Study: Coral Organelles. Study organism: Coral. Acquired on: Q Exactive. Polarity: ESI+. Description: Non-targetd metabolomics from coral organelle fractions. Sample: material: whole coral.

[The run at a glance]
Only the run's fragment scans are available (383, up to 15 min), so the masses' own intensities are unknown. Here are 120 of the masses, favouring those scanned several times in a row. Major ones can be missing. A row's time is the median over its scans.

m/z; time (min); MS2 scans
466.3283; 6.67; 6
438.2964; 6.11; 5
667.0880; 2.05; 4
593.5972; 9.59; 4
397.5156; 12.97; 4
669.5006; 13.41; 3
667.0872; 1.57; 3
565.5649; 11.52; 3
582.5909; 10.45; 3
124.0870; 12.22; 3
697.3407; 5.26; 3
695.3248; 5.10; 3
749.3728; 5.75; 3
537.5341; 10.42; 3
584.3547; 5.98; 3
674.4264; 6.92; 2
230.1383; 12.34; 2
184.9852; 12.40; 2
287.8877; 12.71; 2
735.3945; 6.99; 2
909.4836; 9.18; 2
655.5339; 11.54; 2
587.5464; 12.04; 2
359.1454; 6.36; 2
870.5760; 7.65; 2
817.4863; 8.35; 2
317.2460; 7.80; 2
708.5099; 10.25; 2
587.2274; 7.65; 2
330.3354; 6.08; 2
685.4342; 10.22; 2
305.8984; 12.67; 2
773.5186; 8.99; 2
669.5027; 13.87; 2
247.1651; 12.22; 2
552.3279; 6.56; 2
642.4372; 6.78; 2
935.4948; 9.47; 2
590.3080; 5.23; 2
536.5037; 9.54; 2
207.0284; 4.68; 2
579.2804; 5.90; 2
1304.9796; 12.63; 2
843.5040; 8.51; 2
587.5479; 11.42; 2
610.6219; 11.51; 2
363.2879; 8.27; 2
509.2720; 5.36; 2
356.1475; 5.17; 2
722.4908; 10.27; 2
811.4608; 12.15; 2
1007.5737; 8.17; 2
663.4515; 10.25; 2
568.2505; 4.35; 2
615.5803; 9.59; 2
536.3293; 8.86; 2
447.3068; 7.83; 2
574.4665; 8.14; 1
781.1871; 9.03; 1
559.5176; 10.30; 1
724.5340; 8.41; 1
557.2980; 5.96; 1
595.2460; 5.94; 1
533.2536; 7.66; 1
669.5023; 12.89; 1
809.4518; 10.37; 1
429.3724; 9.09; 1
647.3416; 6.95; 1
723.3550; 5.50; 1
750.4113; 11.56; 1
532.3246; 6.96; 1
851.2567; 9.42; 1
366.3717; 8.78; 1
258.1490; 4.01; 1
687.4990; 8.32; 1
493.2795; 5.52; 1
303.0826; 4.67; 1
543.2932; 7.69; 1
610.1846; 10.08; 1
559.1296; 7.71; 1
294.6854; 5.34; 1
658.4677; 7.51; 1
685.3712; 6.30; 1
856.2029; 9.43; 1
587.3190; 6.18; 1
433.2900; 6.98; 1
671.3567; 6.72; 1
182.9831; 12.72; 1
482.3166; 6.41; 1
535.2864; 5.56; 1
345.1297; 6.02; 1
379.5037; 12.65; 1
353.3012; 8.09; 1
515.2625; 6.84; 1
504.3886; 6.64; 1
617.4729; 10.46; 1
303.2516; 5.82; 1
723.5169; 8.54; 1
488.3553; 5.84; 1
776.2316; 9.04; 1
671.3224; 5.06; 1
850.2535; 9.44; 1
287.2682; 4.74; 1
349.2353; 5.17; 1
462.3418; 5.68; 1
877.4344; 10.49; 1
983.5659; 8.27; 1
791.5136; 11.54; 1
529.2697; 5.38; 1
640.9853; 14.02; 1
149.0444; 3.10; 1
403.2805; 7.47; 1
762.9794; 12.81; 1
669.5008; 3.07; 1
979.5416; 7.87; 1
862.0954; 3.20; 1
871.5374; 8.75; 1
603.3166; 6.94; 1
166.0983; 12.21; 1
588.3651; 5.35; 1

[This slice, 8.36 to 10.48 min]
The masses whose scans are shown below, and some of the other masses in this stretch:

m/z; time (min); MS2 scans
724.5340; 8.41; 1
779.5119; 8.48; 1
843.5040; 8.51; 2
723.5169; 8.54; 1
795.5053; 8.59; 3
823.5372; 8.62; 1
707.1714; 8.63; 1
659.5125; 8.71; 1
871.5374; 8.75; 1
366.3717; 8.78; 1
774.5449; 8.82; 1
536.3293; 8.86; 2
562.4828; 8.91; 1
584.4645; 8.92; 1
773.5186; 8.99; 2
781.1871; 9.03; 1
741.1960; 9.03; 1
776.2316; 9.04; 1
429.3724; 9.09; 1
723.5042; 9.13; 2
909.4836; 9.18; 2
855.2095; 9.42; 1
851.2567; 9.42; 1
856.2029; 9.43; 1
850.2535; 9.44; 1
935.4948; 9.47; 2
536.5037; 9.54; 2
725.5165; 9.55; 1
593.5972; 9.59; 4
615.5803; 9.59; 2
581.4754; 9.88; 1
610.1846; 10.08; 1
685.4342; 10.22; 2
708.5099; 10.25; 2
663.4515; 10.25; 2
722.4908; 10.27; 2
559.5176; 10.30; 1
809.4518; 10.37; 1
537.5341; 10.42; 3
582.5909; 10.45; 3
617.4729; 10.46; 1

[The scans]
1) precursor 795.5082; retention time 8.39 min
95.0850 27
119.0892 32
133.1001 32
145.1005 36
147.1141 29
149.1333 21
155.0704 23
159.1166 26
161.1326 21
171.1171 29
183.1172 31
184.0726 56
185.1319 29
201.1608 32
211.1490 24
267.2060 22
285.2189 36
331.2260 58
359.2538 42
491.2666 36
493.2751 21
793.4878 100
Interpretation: Small ions: 171.1171 C13H15+, 161.1326 C12H17+, 159.1166 C12H15+, 155.0704 C8H11O3+, 95.0850 C7H11+. No formula scored well. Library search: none.

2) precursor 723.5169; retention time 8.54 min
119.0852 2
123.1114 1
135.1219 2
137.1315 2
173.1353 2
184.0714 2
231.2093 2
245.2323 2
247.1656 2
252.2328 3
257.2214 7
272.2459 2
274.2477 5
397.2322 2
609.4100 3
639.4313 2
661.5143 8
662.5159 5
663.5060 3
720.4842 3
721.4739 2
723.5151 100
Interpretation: Small ions: 119.0852 C9H11+. No formula scored well. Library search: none.

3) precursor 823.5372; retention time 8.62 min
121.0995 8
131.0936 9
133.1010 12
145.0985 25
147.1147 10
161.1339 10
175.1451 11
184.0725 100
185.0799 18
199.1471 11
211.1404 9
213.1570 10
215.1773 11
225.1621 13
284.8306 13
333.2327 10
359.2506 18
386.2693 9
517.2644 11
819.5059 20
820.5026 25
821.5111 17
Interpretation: Small ions: 133.1010 C10H13+. No formula scored well. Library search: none.

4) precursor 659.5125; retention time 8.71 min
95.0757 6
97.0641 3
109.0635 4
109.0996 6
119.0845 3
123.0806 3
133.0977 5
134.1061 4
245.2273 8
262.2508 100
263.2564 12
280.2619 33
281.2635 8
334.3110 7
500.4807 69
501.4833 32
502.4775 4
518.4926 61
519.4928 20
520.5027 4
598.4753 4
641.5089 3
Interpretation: Composition C36H72N2O6P+; not identified further. This scan alone may not settle the call.

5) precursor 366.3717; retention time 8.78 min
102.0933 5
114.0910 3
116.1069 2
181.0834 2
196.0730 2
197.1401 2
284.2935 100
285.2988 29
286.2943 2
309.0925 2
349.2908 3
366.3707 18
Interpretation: Best ion formula, uncertain: C24H48NO+. This scan alone may not settle the call.

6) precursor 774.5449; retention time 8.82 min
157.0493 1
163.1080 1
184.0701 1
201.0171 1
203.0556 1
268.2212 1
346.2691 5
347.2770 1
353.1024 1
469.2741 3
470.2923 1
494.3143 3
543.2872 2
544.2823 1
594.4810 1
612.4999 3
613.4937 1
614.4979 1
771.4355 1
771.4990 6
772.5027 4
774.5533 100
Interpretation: Neutral losses: C6H12O6 to 594.4810. Small ions: 163.1080 C6H15N2O3+. No formula scored well. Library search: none.

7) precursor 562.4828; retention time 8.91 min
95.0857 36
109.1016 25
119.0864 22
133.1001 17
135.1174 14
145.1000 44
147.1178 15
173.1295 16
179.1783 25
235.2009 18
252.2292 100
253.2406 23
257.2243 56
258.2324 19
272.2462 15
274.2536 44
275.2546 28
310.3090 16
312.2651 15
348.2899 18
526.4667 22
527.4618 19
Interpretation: Best ion formula, uncertain: C35H64NO4+.

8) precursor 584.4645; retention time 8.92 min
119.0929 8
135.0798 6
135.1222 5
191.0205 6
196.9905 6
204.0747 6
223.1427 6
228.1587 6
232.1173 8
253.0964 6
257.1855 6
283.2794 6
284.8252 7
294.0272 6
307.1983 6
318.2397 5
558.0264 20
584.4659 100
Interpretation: Best ion formula, uncertain: C35H63NNaO4+. Another ion of the same compound would help confirm this.

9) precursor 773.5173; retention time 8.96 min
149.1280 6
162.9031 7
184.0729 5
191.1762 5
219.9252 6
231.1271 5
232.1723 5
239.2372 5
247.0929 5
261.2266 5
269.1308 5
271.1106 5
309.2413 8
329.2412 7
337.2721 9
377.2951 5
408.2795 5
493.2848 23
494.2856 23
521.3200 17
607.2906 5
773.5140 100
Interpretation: Likely siloxane background ion. This scan alone may not settle the call.

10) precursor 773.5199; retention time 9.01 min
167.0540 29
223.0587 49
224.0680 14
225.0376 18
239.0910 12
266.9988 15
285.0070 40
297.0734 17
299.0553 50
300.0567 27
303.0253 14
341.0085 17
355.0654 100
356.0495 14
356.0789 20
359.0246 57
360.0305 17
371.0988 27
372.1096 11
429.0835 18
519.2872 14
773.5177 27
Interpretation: Likely siloxane background ion. This scan alone may not settle the call.

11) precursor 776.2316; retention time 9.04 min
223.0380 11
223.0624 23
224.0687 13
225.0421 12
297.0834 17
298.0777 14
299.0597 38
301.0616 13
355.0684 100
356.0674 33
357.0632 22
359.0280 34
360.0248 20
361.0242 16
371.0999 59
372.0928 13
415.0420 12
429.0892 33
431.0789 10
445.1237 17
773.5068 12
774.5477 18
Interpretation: Likely siloxane background ion. This scan alone may not settle the call.

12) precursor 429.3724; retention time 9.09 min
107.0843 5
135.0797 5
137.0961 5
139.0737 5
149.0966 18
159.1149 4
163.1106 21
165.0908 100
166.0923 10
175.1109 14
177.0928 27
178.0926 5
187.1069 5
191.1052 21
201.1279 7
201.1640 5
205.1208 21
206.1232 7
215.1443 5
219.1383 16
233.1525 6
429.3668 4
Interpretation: Composition C29H49O2+; not identified further. Likely class: Prenol lipids. This scan alone may not settle the call.
Assigned peaks:
  135.0797 = C9H11O+
  137.0961 = C9H13O+
  149.0966 = C10H13O+
  165.0908 = C10H13O2+
  175.1109 = C12H15O+
  201.1279 = C14H17O+
  201.1640 = C15H21+
  219.1383 = C14H19O2+
Structure candidates for C29H48O2 [M+H]+, most likely first:
  Cc1c(C)c2c(c(C)c1O)C=CC(C)(CCCC(C)CCCC(C)CCCC(C)C)O2, p=24%
  C=C(C)C(CCC(C)CCCC(C)C)CCC1(C)CCc2c(C)c(O)c(C)c(C)c2O1, p=4%
  none of these, p=72%

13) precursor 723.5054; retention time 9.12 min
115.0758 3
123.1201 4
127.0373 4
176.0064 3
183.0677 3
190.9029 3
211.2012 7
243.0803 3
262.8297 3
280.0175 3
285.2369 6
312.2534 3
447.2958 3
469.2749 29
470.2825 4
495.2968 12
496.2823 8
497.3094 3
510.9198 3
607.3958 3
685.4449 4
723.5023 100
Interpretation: Small ions: 115.0758 C6H11O2+. No formula scored well. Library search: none.

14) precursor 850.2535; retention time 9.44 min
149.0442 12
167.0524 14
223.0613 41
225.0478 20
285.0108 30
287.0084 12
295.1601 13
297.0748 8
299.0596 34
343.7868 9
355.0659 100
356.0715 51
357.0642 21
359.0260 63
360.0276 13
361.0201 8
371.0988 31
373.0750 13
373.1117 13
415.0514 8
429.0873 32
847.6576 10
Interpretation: Likely siloxane background ion.

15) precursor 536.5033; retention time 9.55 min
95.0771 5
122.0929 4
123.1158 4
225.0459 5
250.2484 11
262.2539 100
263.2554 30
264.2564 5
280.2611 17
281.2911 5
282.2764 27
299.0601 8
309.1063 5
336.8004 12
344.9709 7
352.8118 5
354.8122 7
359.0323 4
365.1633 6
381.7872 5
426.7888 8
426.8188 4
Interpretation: Ion C34H66NO3+, likely [M+H]+ of C34H65NO3; structure open. Likely class: Sphingolipids.
Assigned peaks:
  262.2539 = C18H32N+

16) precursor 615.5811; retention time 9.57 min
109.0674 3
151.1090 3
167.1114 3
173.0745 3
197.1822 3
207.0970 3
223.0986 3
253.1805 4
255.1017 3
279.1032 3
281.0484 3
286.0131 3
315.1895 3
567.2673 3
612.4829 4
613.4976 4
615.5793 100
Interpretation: Composition C38H76N2NaO2+; not identified further. Another ion of the same compound would help confirm this.

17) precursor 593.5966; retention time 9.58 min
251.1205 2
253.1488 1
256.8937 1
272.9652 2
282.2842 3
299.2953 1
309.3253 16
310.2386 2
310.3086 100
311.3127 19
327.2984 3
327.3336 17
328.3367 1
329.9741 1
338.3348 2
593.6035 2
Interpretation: Best ion formula, uncertain: C38H77N2O2+. This scan alone may not settle the call.

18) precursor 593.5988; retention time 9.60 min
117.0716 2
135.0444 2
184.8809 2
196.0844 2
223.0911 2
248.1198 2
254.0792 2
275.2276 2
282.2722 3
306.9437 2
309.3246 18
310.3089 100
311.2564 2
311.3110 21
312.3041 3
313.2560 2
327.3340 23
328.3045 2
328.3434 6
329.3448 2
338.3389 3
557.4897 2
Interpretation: Best ion formula, uncertain: C38H77N2O2+. This scan alone may not settle the call.

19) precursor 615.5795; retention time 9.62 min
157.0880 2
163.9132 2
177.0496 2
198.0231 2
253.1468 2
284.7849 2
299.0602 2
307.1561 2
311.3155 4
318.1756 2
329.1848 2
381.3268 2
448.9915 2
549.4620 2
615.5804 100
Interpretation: Best ion formula, uncertain: C38H76N2NaO2+. Another ion of the same compound would help confirm this.

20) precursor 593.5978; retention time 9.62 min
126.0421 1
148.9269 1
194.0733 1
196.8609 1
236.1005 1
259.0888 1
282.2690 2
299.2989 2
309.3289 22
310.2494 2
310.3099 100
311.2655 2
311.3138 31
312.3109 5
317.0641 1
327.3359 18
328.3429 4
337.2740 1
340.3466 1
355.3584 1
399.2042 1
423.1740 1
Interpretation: Ion C38H77N2O2+, likely [M+H]+ of C38H76N2O2; structure open. This scan alone may not settle the call.
Assigned peaks:
  310.3099 = C20H40NO+
  327.3359 = C20H43N2O+
Structure candidates for C38H76N2O2 [M+H]+, most likely first:
  CCCCCCCCCCCCCCCCCC(=O)NCCNC(=O)CCCCCCCCCCCCCCCCC, p=28%
  CC(C)CCCCCCCCCCCCCCC(=O)NCCNC(=O)CCCCCCCCCCCCCCC(C)C, p=6%
  none of these, p=66%

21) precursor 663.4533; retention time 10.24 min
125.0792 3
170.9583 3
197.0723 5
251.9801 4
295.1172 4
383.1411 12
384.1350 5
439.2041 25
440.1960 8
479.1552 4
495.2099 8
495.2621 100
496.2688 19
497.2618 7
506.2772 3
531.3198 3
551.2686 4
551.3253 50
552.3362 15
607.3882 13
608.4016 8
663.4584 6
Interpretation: Best ion formula, uncertain: C42H64O4P+. This scan alone may not settle the call.

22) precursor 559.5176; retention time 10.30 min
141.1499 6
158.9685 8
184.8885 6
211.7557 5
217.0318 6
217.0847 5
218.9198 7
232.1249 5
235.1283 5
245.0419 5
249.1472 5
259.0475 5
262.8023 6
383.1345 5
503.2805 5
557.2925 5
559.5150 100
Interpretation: Best ion formula, uncertain: C34H68N2NaO2+. Another ion of the same compound would help confirm this.

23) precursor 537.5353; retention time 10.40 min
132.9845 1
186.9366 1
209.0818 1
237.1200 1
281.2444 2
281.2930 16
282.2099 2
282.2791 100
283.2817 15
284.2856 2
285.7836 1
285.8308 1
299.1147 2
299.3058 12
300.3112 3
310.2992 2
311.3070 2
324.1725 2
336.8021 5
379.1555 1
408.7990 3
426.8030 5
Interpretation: [M+H]+ of C34H68N2O2; a weak lead is N-[2-(hexadecanoylamino)ethyl]hexadecanamide, CCCCCCCCCCCCCCCC(=O)NCCNC(=O)CCCCCCCCCCCCCCC or something close to it. Likely class: Fatty Acyls. This scan alone may not settle the call.
Assigned peaks:
  282.2791 = C18H36NO+
  299.3058 = C18H39N2O+

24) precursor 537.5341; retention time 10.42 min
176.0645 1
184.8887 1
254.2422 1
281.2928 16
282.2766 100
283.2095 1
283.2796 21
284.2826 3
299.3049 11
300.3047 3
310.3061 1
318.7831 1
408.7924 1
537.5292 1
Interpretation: Composition C34H69N2O2+; not identified further. This scan alone may not settle the call.

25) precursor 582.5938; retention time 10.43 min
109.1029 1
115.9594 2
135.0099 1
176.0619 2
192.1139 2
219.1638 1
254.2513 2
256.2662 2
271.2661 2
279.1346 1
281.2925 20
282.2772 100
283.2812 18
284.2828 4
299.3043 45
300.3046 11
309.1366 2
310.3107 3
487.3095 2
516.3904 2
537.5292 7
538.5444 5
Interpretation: Best ion formula, uncertain: C36H76N3O2+. This scan alone may not settle the call.

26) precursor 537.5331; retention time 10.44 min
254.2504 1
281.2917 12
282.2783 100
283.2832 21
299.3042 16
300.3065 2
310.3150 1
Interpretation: [M+H]+ of C34H68N2O2; a weak lead is N-[2-(hexadecanoylamino)ethyl]hexadecanamide, CCCCCCCCCCCCCCCC(=O)NCCNC(=O)CCCCCCCCCCCCCCC or something close to it. This scan alone may not settle the call.
Assigned peaks:
  282.2783 = C18H36NO+

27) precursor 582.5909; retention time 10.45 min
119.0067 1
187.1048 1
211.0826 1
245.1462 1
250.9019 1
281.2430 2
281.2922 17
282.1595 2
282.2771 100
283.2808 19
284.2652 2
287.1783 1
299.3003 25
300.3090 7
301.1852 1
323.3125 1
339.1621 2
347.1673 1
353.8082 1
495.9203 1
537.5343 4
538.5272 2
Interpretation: Best ion formula, uncertain: C36H76N3O2+. This scan alone may not settle the call.

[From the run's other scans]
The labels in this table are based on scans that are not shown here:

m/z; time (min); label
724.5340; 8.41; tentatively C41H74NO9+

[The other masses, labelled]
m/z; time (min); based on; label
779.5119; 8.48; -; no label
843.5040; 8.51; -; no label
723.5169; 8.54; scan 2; no label
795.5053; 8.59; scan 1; no label
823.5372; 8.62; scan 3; no label
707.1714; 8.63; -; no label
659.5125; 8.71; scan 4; probably C36H72N2O6P+
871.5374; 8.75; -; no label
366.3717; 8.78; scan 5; tentatively C24H48NO+
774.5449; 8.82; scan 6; no label
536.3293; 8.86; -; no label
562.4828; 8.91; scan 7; tentatively C35H64NO4+
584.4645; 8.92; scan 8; tentatively C35H63NNaO4+
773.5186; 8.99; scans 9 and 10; probably a siloxane background ion
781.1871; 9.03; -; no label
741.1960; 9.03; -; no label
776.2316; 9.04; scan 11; probably a siloxane background ion
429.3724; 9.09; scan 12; probably C29H49O2+
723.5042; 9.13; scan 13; no label
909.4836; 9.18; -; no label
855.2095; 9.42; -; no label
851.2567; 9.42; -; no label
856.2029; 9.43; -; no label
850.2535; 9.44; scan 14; probably a siloxane background ion
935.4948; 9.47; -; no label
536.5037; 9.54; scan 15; probably C34H65NO3 [M+H]+
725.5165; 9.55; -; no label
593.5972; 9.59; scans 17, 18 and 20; probably C38H76N2O2 [M+H]+
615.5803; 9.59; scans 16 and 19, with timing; probably [M+Na]+ of the molecule that gives 593.5972 (C38H76N2O2)
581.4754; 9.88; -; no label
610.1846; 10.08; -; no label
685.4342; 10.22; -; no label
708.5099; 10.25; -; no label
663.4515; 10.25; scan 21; tentatively C42H64O4P+
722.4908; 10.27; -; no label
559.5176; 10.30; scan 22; tentatively C34H68N2NaO2+
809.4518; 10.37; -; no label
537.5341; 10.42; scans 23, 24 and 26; tentatively N-[2-(hexadecanoylamino)ethyl]hexadecanamide or an isomer, C34H68N2O2 [M+H]+, usually a lab contaminant
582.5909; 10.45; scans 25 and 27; tentatively C36H76N3O2+
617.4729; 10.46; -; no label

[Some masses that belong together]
- At 9.59 min, 2 masses probably come from one molecule, C38H76N2O2: 593.5972 [M+H]+ and 615.5803 [M+Na]+.